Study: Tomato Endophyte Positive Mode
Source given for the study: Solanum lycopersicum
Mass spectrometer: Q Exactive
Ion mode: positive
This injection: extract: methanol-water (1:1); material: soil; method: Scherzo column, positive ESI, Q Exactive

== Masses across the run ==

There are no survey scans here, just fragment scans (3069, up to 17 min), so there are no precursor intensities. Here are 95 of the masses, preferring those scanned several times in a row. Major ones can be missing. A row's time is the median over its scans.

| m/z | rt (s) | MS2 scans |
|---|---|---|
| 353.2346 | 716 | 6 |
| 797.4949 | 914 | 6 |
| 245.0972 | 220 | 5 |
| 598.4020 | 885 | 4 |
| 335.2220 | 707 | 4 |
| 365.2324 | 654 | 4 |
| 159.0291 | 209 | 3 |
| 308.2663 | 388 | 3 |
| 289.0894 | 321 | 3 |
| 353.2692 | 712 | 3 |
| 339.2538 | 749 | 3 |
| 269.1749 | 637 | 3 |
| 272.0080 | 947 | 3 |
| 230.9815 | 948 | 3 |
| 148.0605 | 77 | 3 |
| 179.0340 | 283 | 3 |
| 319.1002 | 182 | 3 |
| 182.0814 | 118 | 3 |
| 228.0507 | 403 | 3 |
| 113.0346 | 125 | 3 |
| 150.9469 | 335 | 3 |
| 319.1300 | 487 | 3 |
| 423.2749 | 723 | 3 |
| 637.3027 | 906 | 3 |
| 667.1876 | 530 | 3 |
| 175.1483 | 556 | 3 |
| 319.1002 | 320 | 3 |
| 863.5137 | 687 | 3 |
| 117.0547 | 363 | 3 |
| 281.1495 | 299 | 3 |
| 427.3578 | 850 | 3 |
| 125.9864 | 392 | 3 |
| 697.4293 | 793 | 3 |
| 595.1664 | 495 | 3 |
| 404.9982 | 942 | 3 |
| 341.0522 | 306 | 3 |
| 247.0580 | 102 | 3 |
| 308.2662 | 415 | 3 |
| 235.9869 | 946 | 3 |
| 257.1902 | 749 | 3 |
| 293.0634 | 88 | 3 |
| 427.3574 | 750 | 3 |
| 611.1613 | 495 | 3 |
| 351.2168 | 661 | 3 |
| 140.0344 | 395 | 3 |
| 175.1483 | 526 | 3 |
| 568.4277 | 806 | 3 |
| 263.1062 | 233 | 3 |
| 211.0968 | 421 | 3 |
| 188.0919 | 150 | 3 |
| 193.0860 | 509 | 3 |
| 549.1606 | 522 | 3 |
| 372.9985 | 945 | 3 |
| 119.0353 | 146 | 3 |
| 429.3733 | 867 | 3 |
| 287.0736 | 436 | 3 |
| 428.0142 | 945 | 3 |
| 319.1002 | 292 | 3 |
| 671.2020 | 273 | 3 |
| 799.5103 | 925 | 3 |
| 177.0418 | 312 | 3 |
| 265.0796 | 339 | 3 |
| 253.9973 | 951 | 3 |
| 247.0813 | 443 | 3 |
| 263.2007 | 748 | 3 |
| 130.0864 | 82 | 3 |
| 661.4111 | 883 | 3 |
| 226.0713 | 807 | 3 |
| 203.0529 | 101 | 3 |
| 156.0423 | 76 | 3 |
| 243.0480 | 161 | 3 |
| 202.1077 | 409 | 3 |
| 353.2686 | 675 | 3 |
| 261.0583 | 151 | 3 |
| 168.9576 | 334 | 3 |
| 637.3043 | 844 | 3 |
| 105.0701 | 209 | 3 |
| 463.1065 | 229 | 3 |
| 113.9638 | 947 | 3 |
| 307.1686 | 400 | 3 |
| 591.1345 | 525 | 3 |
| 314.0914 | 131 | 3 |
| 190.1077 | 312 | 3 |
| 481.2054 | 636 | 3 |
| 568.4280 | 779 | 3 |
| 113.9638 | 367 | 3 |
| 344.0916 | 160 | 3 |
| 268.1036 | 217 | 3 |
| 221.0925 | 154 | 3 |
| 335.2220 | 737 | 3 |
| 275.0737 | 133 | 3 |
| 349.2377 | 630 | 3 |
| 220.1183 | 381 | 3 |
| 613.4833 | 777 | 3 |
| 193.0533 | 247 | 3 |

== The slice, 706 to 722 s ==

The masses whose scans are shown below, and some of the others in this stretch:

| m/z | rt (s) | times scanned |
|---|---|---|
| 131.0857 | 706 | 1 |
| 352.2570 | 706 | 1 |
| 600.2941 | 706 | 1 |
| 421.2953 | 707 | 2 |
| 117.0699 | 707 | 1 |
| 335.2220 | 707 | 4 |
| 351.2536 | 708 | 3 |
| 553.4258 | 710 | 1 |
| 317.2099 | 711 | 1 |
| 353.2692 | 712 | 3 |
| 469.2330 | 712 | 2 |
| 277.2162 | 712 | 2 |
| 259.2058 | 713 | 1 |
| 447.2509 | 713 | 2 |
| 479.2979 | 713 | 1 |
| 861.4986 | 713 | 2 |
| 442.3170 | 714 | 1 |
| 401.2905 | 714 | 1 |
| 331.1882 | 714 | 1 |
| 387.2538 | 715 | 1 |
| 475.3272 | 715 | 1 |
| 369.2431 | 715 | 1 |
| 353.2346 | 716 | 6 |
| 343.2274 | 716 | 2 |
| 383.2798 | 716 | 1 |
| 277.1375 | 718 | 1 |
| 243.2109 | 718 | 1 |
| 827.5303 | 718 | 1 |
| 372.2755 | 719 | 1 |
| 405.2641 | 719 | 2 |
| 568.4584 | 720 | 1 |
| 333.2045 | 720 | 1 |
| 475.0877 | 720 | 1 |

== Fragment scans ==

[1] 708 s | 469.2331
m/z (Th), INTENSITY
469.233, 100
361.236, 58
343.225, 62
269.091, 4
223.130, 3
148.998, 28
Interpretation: Tentative composition C22H39NaO7P+. This ion alone may not settle the call. Confidence 0.58.
Peak formulas, by exact mass:
  148.998 C2H7NaO4P+
  223.130 C11H20NaO3+
  269.091 C11H19NaO4P+
  361.236 C20H34NaO4+
  469.233 precursor

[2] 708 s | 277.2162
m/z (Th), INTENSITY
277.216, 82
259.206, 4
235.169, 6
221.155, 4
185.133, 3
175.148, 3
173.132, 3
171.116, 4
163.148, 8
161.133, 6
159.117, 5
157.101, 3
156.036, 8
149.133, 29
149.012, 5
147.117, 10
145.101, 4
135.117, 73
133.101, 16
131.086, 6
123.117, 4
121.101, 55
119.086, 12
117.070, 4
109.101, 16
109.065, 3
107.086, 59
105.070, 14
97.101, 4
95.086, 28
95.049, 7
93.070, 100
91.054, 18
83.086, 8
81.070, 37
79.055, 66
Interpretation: The ion is C18H29O2+. Confidence 1.00.
Peak formulas, by exact mass:
  79.055 C6H7+
  81.070 C6H9+
  83.086 C6H11+
  91.054 C7H7+
  93.070 C7H9+
  95.049 C6H7O+
  95.086 C7H11+
  97.101 C7H13+
  105.070 C8H9+
  107.086 C8H11+
  109.101 C8H13+
  119.086 C9H11+
  121.101 C9H13+
  131.086 C10H11+
  133.101 C10H13+
  135.117 C10H15+
  145.101 C11H13+
  147.117 C11H15+
  149.133 C11H17+
  159.117 C12H15+
  161.133 C12H17+
  163.148 C12H19+
  221.155 C14H21O2+ (C4H8 lost)
  235.169 C15H23O2+ (C3H6 lost)
  259.206 C18H27O+ (H2O lost)
  277.216 precursor

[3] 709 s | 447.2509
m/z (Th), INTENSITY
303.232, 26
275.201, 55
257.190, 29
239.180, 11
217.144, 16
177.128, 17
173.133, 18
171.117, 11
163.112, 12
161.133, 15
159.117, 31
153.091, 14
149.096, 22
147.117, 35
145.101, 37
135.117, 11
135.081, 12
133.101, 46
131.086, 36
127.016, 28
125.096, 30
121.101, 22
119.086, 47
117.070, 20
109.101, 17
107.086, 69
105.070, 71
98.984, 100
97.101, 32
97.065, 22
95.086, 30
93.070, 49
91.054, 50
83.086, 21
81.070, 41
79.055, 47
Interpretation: Tentative composition C22H40O7P+. This scan alone may not settle the call. Confidence 0.74.
Peak formulas, by exact mass:
  79.055 C6H7+
  81.070 C6H9+
  83.086 C6H11+
  91.054 C7H7+
  93.070 C7H9+
  95.086 C7H11+
  97.065 C6H9O+
  97.101 C7H13+
  98.984 H4O4P+
  105.070 C8H9+
  107.086 C8H11+
  109.101 C8H13+
  117.070 C9H9+
  119.086 C9H11+
  121.101 C9H13+
  125.096 C8H13O+
  127.016 C2H8O4P+
  131.086 C10H11+
  133.101 C10H13+
  135.081 C9H11O+
  135.117 C10H15+
  145.101 C11H13+
  147.117 C11H15+
  149.096 C10H13O+
  153.091 C9H13O2+
  159.117 C12H15+
  161.133 C12H17+
  163.112 C11H15O+
  171.117 C13H15+
  173.133 C13H17+
  177.128 C12H17O+
  217.144 C11H21O4+
  239.180 C18H23+
  275.201 C18H27O2+
  303.232 C20H31O2+

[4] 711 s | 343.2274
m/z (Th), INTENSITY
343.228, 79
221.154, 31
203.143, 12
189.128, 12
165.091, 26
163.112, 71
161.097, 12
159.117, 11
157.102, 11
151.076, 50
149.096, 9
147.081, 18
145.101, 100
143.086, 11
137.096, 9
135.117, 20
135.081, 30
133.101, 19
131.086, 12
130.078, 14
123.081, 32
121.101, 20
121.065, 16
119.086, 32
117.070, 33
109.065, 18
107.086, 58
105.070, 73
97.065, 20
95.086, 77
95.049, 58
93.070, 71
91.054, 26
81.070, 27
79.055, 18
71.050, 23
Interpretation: The ion is C22H31O3+. Confidence 1.00.
Peak formulas, by exact mass:
  71.050 C4H7O+
  79.055 C6H7+
  81.070 C6H9+
  91.054 C7H7+
  93.070 C7H9+
  95.049 C6H7O+
  95.086 C7H11+
  97.065 C6H9O+
  105.070 C8H9+
  107.086 C8H11+
  109.065 C7H9O+
  117.070 C9H9+
  119.086 C9H11+
  121.065 C8H9O+
  121.101 C9H13+
  123.081 C8H11O+
  130.078 C10H10+•
  131.086 C10H11+
  133.101 C10H13+
  135.081 C9H11O+
  135.117 C10H15+
  137.096 C9H13O+
  143.086 C11H11+
  145.101 C11H13+
  147.081 C10H11O+
  149.096 C10H13O+
  151.076 C9H11O2+
  157.102 C12H13+
  159.117 C12H15+
  161.097 C11H13O+
  163.112 C11H15O+
  165.091 C10H13O2+
  189.128 C13H17O+
  203.143 C14H19O+
  221.154 C14H21O2+
  343.228 precursor

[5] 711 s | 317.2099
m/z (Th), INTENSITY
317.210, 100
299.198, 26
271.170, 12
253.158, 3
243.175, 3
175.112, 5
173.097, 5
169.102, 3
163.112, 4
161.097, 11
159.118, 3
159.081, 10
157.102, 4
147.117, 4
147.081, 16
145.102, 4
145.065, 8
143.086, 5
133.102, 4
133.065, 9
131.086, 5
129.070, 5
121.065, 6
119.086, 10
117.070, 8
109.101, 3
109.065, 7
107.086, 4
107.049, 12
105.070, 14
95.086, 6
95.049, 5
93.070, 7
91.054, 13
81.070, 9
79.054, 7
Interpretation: Tentative composition C20H29O3+. Confidence 0.82.
Peak formulas, by exact mass:
  79.054 C6H7+
  81.070 C6H9+
  91.054 C7H7+
  93.070 C7H9+
  95.049 C6H7O+
  95.086 C7H11+
  105.070 C8H9+
  107.049 C7H7O+
  107.086 C8H11+
  109.065 C7H9O+
  109.101 C8H13+
  117.070 C9H9+
  119.086 C9H11+
  121.065 C8H9O+
  129.070 C10H9+
  131.086 C10H11+
  133.065 C9H9O+
  133.102 C10H13+
  143.086 C11H11+
  145.065 C10H9O+
  145.102 C11H13+
  147.081 C10H11O+
  147.117 C11H15+
  157.102 C12H13+
  159.081 C11H11O+
  159.118 C12H15+
  161.097 C11H13O+
  163.112 C11H15O+
  169.102 C13H13+
  173.097 C12H13O+
  175.112 C12H15O+
  243.175 C17H23O+ (C3H6O2 lost)
  253.158 C18H21O+
  271.170 C18H23O2+ (C2H6O lost)
  317.210 precursor

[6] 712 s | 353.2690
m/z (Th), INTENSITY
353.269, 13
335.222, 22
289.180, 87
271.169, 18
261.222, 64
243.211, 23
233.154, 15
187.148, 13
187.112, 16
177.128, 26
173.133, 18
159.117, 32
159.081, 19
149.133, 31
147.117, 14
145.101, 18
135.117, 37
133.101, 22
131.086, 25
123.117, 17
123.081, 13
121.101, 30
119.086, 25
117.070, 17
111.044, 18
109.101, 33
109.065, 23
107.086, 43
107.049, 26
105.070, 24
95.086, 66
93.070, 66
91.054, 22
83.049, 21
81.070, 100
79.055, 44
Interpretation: Likely formula C21H36O4 ([M+H]+, ion C21H37O4+). This scan alone may not settle the call. Confidence 0.91.
Peak formulas, by exact mass:
  79.055 C6H7+
  81.070 C6H9+
  83.049 C5H7O+
  91.054 C7H7+
  93.070 C7H9+
  95.086 C7H11+
  105.070 C8H9+
  107.049 C7H7O+
  107.086 C8H11+
  109.065 C7H9O+
  109.101 C8H13+
  111.044 C6H7O2+
  117.070 C9H9+
  119.086 C9H11+
  121.101 C9H13+
  123.081 C8H11O+
  123.117 C9H15+
  131.086 C10H11+
  133.101 C10H13+
  135.117 C10H15+
  145.101 C11H13+
  147.117 C11H15+
  149.133 C11H17+
  159.081 C11H11O+
  159.117 C12H15+
  173.133 C13H17+
  177.128 C12H17O+
  187.112 C13H15O+
  187.148 C14H19+
  243.211 C18H27+
  261.222 C18H29O+ (C3H8O3 lost)
  353.269 precursor

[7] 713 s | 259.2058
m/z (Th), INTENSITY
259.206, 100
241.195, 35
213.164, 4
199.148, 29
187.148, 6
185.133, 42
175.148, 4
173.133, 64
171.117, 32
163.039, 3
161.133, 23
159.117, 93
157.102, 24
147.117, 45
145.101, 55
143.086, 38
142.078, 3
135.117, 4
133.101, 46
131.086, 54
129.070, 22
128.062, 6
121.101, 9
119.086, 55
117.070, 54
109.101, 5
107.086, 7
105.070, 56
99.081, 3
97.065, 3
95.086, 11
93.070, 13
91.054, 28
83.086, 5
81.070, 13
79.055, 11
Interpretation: The ion is C18H27O+. Confidence 1.00.
Peak formulas, by exact mass:
  79.055 C6H7+
  81.070 C6H9+
  83.086 C6H11+
  91.054 C7H7+
  93.070 C7H9+
  95.086 C7H11+
  105.070 C8H9+
  107.086 C8H11+
  109.101 C8H13+
  117.070 C9H9+
  119.086 C9H11+
  121.101 C9H13+
  129.070 C10H9+
  131.086 C10H11+
  133.101 C10H13+
  135.117 C10H15+
  143.086 C11H11+
  145.101 C11H13+
  147.117 C11H15+
  157.102 C12H13+
  159.117 C12H15+
  161.133 C12H17+ (C6H10O lost)
  171.117 C13H15+ (C5H12O lost)
  173.133 C13H17+ (C5H10O lost)
  175.148 C13H19+ (C5H8O lost)
  185.133 C14H17+ (C4H10O lost)
  187.148 C14H19+ (C4H8O lost)
  199.148 C15H19+ (C3H8O lost)
  213.164 C16H21+ (C2H6O lost)
  241.195 C18H25+ (H2O lost)
  259.206 precursor

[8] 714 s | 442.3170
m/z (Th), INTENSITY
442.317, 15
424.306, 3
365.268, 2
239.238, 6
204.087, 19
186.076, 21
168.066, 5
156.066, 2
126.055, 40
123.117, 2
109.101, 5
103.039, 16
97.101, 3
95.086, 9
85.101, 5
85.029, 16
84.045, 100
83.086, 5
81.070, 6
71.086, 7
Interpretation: The ion is C24H44NO6+. Confidence 1.00.
Candidates, with the chance of each:
  0.10 CCCCCCCCCCCCCCCC(=O)N(C(C)=O)C1C(O)OC(CO)C(O)C1O as [M+H-H2O]+ (in silico)
  0.03 CCCCCCCCCCCCCCCC(=O)OCC(O)COC(=O)C1CCC(=O)N1 as [M+H]+
  0.87 not listed
Peak formulas, by exact mass:
  71.086 C5H11+
  81.070 C6H9+
  83.086 C6H11+
  84.045 C4H6NO+
  85.029 C4H5O2+
  85.101 C6H13+
  95.086 C7H11+
  103.039 C4H7O3+
  109.101 C8H13+
  126.055 C6H8NO2+
  168.066 C8H10NO3+
  186.076 C8H12NO4+
  204.087 C8H14NO5+
  239.238 C16H31O+
  442.317 precursor

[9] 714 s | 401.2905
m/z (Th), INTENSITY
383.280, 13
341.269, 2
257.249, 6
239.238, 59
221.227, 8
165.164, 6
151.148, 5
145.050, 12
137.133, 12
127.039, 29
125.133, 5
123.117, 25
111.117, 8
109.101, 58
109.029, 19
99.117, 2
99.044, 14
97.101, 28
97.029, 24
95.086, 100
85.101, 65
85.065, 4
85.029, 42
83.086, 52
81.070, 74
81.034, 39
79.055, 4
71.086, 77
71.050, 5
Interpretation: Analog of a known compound (CCCCCCCCCCCCCCCC(=O)OCC(O)c1oc(O)c(O)c1O); mass difference -13.9793, +H2 -O. Likely C22H40O6, observed as [M+H]+. The formula is firmer than the structure.
Peak formulas, by exact mass:
  71.050 C4H7O+
  71.086 C5H11+
  81.034 C5H5O+
  81.070 C6H9+
  83.086 C6H11+
  85.029 C4H5O2+
  85.065 C5H9O+
  85.101 C6H13+
  95.086 C7H11+
  97.029 C5H5O2+
  97.101 C7H13+
  99.044 C5H7O2+
  99.117 C7H15+
  109.101 C8H13+
  111.117 C8H15+
  123.117 C9H15+
  125.133 C9H17+
  127.039 C6H7O3+
  137.133 C10H17+
  145.050 C6H9O4+
  151.148 C11H19+
  165.164 C12H21+
  221.227 C16H29+
  239.238 C16H31O+
  257.249 C16H33O2+

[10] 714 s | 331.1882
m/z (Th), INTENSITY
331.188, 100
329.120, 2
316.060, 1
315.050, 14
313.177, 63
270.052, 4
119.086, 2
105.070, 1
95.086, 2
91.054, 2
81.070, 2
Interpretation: Likely formula C18H28O4 ([M+Na]+, ion C18H28NaO4+). Confidence 0.91.
Candidates for C18H28O4 [M+Na]+, with the chance of each:
  0.05 CCC=CCC1=C(CCCCCCCC(=O)O)CC(O)C1=O
  0.03 9-A1-PhytoP, CCC1C=CC(=O)C1C=CC(O)CCCCCCCC(=O)O
  0.03 CCC(O)C=CC1C=CC(=O)C1CCCCCCCC(=O)O
  0.89 not listed
Peak formulas, by exact mass:
  313.177 C18H26NaO3+ (H2O lost)
  331.188 precursor

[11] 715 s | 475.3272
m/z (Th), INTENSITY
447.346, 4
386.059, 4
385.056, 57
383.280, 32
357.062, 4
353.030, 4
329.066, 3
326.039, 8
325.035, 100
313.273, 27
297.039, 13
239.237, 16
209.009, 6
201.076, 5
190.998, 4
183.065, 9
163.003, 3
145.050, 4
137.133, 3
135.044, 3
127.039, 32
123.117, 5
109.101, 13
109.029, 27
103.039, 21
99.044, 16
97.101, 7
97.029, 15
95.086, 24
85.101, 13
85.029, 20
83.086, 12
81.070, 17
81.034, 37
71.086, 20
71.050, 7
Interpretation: Precursor loses C6H10O5 to 313.273. Fragments with one fitting formula: 127.039 C6H7O3+, 123.117 C9H15+, 109.101 C8H13+, 109.029 C6H5O2+, 103.039 C4H7O3+, 99.044 C5H7O2+, 97.101 C7H13+, 97.029 C5H5O2+, 95.086 C7H11+, 85.101 C6H13+, 85.029 C4H5O2+, 83.086 C6H11+, 81.070 C6H9+, 81.034 C5H5O+, 71.086 C5H11+, 71.050 C4H7O+. No formula scored well. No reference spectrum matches.

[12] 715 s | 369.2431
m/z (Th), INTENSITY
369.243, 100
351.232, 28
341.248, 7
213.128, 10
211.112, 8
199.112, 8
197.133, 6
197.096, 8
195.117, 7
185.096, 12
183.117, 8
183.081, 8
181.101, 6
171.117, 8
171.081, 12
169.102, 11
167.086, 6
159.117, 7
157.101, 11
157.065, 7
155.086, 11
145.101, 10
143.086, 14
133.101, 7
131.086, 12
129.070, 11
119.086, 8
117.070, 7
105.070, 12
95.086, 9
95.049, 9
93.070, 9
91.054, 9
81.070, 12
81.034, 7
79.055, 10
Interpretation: The ion is C24H33O3+. Confidence 0.99.
Peak formulas, by exact mass:
  79.055 C6H7+
  81.034 C5H5O+
  81.070 C6H9+
  91.054 C7H7+
  93.070 C7H9+
  95.049 C6H7O+
  95.086 C7H11+
  105.070 C8H9+
  117.070 C9H9+
  119.086 C9H11+
  129.070 C10H9+
  131.086 C10H11+
  133.101 C10H13+
  143.086 C11H11+
  145.101 C11H13+
  155.086 C12H11+
  157.065 C11H9O+
  157.101 C12H13+
  159.117 C12H15+
  167.086 C13H11+
  169.102 C13H13+
  171.081 C12H11O+
  171.117 C13H15+
  181.101 C14H13+
  183.081 C13H11O+
  183.117 C14H15+
  185.096 C13H13O+
  195.117 C15H15+
  197.096 C14H13O+
  197.133 C15H17+
  199.112 C14H15O+
  211.112 C15H15O+
  213.128 C15H17O+
  341.248 C23H33O2+ (CO lost)
  351.232 C24H31O2+ (H2O lost)
  369.243 precursor

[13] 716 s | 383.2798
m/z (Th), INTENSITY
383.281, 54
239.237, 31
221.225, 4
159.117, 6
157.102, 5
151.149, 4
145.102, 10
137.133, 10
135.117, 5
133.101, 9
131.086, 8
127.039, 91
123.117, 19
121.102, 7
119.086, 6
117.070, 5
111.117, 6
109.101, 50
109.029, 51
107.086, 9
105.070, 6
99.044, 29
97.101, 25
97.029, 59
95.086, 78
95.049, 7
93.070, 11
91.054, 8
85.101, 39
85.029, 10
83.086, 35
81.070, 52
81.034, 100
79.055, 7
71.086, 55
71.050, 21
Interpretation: Elutes with scan 9, and the two masses fit one molecule, C22H40O6, as [M+H]+ there and [M+H-H2O]+ here. The ion is then C22H39O5+.
Peak formulas, by exact mass:
  71.050 C4H7O+
  71.086 C5H11+
  79.055 C6H7+
  81.034 C5H5O+
  81.070 C6H9+
  83.086 C6H11+
  85.029 C4H5O2+
  85.101 C6H13+
  91.054 C7H7+
  93.070 C7H9+
  95.049 C6H7O+
  95.086 C7H11+
  97.029 C5H5O2+
  97.101 C7H13+
  99.044 C5H7O2+
  105.070 C8H9+
  107.086 C8H11+
  109.029 C6H5O2+
  109.101 C8H13+
  111.117 C8H15+
  117.070 C9H9+
  119.086 C9H11+
  121.102 C9H13+
  123.117 C9H15+
  127.039 C6H7O3+
  131.086 C10H11+
  133.101 C10H13+
  135.117 C10H15+
  137.133 C10H17+
  145.102 C11H13+
  151.149 C11H19+
  157.102 C12H13+
  159.117 C12H15+
  239.237 C16H31O+
  383.281 precursor

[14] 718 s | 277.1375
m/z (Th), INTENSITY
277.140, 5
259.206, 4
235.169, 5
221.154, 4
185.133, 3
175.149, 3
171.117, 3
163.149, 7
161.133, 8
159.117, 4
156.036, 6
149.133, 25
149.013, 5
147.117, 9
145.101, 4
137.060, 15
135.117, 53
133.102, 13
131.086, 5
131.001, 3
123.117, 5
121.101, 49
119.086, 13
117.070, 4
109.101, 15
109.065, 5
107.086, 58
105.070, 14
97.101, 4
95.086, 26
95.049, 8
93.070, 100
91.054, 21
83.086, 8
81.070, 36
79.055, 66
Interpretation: Fragments with one fitting formula: 163.149 C12H19+, 161.133 C12H17+, 149.133 C11H17+, 147.117 C11H15+, 135.117 C10H15+, 133.102 C10H13+, 131.086 C10H11+, 121.101 C9H13+, 119.086 C9H11+, 109.101 C8H13+, 109.065 C7H9O+, 107.086 C8H11+, 105.070 C8H9+, 95.086 C7H11+, 95.049 C6H7O+, 93.070 C7H9+, 91.054 C7H7+, 83.086 C6H11+, 81.070 C6H9+, 79.055 C6H7+. Possible markers: 91.054 (benzyl or tropylium). No formula scored well. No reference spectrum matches.

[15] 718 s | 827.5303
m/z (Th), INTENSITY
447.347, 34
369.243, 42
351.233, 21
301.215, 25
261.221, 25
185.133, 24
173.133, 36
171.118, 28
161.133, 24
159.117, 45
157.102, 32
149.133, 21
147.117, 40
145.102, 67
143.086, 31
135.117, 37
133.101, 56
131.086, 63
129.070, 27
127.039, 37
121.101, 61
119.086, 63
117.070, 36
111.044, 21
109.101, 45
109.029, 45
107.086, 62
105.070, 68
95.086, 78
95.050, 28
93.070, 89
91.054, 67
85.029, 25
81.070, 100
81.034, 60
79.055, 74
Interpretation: Fragments with one fitting formula: 173.133 C13H17+, 171.118 C13H15+, 161.133 C12H17+, 159.117 C12H15+, 157.102 C12H13+, 149.133 C11H17+, 147.117 C11H15+, 145.102 C11H13+, 143.086 C11H11+, 135.117 C10H15+, 133.101 C10H13+, 131.086 C10H11+, 129.070 C10H9+, 127.039 C6H7O3+, 121.101 C9H13+, 119.086 C9H11+, 117.070 C9H9+, 111.044 C6H7O2+, 109.101 C8H13+, 109.029 C6H5O2+, 107.086 C8H11+, 105.070 C8H9+, 95.086 C7H11+, 95.050 C6H7O+, 93.070 C7H9+, 91.054 C7H7+, 85.029 C4H5O2+, 81.070 C6H9+, 81.034 C5H5O+, 79.055 C6H7+. Possible markers: 91.054 (benzyl or tropylium). No formula scored well. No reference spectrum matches.

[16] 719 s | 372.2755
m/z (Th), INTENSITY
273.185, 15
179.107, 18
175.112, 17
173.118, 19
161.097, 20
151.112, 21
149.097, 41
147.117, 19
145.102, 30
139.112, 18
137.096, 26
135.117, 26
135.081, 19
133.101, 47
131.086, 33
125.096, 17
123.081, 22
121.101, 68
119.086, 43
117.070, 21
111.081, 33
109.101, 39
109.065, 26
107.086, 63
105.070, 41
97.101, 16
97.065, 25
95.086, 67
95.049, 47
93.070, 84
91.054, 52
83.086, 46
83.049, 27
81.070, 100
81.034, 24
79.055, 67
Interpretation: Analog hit: MG 18:3 | [M+NH4]+ | delta +1.9793 | +O -CH2. Formula C20H34O5, [M+NH4]+. The formula is firmer than the structure.
Peak formulas, by exact mass:
  79.055 C6H7+
  81.034 C5H5O+
  81.070 C6H9+
  83.049 C5H7O+
  83.086 C6H11+
  91.054 C7H7+
  93.070 C7H9+
  95.049 C6H7O+
  95.086 C7H11+
  97.065 C6H9O+
  105.070 C8H9+
  107.086 C8H11+
  109.065 C7H9O+
  109.101 C8H13+
  111.081 C7H11O+
  117.070 C9H9+
  119.086 C9H11+
  121.101 C9H13+
  123.081 C8H11O+
  125.096 C8H13O+
  131.086 C10H11+
  133.101 C10H13+
  135.081 C9H11O+
  135.117 C10H15+
  137.096 C9H13O+
  145.102 C11H13+
  147.117 C11H15+
  149.097 C10H13O+
  151.112 C10H15O+
  161.097 C11H13O+
  175.112 C12H15O+

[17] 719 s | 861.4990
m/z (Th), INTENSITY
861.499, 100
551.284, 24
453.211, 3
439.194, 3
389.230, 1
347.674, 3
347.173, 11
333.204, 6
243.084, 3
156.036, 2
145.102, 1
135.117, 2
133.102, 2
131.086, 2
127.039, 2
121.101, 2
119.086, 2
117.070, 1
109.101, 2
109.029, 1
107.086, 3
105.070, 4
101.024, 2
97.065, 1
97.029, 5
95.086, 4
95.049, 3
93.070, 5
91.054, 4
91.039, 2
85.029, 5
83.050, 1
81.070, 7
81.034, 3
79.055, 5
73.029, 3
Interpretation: Fragments with one fitting formula: 145.102 C11H13+, 135.117 C10H15+, 133.102 C10H13+, 131.086 C10H11+, 127.039 C6H7O3+, 121.101 C9H13+, 119.086 C9H11+, 117.070 C9H9+, 109.101 C8H13+, 107.086 C8H11+, 105.070 C8H9+, 101.024 C4H5O3+, 97.029 C5H5O2+, 95.086 C7H11+, 95.049 C6H7O+, 93.070 C7H9+, 91.054 C7H7+, 91.039 C3H7O3+, 85.029 C4H5O2+, 83.050 C5H7O+, 81.070 C6H9+, 81.034 C5H5O+, 79.055 C6H7+, 73.029 C3H5O2+. Possible markers: 91.054 (benzyl or tropylium). No formula scored well. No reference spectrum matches.

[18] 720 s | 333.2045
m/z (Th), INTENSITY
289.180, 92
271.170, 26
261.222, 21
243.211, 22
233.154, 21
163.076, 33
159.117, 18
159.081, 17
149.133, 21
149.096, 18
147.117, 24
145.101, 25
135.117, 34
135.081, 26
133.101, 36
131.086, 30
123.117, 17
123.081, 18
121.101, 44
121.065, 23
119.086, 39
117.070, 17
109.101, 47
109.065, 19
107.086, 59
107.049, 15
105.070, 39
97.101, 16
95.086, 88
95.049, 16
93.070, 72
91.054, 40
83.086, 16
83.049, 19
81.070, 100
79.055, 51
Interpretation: Tentative composition C18H30NaO4+. Confidence 0.56.
Peak formulas, by exact mass:
  79.055 C6H7+
  81.070 C6H9+
  83.049 C5H7O+
  83.086 C6H11+
  91.054 C7H7+
  93.070 C7H9+
  95.049 C6H7O+
  95.086 C7H11+
  97.101 C7H13+
  105.070 C8H9+
  107.049 C7H7O+
  107.086 C8H11+
  109.065 C7H9O+
  109.101 C8H13+
  117.070 C9H9+
  119.086 C9H11+
  121.065 C8H9O+
  121.101 C9H13+
  123.081 C8H11O+
  123.117 C9H15+
  131.086 C10H11+
  133.101 C10H13+
  135.081 C9H11O+
  135.117 C10H15+
  145.101 C11H13+
  147.117 C11H15+
  149.096 C10H13O+
  149.133 C11H17+
  159.081 C11H11O+
  159.117 C12H15+
  163.076 C10H11O2+
  233.154 C15H21O2+

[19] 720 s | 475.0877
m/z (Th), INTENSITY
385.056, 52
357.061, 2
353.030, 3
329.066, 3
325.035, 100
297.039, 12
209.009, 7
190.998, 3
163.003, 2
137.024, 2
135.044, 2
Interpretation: The ion is C22H19O12+. Confidence 0.97.
Peak formulas, by exact mass:
  209.009 C9H5O6+
  297.039 C16H9O6+
  325.035 C17H9O7+
  385.056 C19H13O9+ (C3H6O3 lost)

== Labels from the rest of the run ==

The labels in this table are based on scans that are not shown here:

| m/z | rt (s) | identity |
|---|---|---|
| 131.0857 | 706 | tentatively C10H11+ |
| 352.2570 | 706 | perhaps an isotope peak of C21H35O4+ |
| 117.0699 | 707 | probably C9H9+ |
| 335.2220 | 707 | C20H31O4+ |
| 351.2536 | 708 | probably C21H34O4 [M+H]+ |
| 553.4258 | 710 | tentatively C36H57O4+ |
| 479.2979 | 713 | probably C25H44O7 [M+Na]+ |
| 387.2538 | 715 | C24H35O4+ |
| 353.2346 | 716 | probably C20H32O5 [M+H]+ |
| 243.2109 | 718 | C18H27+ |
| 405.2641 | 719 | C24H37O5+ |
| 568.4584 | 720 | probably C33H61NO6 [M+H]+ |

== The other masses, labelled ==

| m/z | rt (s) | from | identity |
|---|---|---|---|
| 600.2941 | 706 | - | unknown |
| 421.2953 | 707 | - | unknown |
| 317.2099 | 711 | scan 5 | tentatively C20H29O3+ |
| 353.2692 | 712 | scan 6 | probably C21H36O4 [M+H]+ |
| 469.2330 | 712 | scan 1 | tentatively C22H39NaO7P+ |
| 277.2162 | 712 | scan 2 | C18H29O2+ |
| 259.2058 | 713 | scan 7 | C18H27O+ |
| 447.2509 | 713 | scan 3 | tentatively C22H40O7P+ |
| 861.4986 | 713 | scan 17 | unknown |
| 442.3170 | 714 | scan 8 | C24H44NO6+ |
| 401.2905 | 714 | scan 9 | probably C22H40O6 [M+H]+ |
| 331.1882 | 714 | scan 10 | probably C18H28O4 [M+Na]+ |
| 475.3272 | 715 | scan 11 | unknown |
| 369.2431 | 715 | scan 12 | C24H33O3+ |
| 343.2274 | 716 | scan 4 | C22H31O3+ |
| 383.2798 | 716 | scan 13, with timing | probably [M+H-H2O]+ of the molecule that gives 401.2905 (C22H40O6) |
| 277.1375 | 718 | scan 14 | unknown |
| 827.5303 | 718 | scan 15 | unknown |
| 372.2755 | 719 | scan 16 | probably C20H34O5 [M+NH4]+ |
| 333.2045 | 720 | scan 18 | tentatively C18H30NaO4+ |
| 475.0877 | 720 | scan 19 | C22H19O12+ |

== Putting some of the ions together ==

- At 714 s, 2 masses probably come from one molecule, C22H40O6: 401.2905 [M+H]+ and 383.2798 [M+H-H2O]+.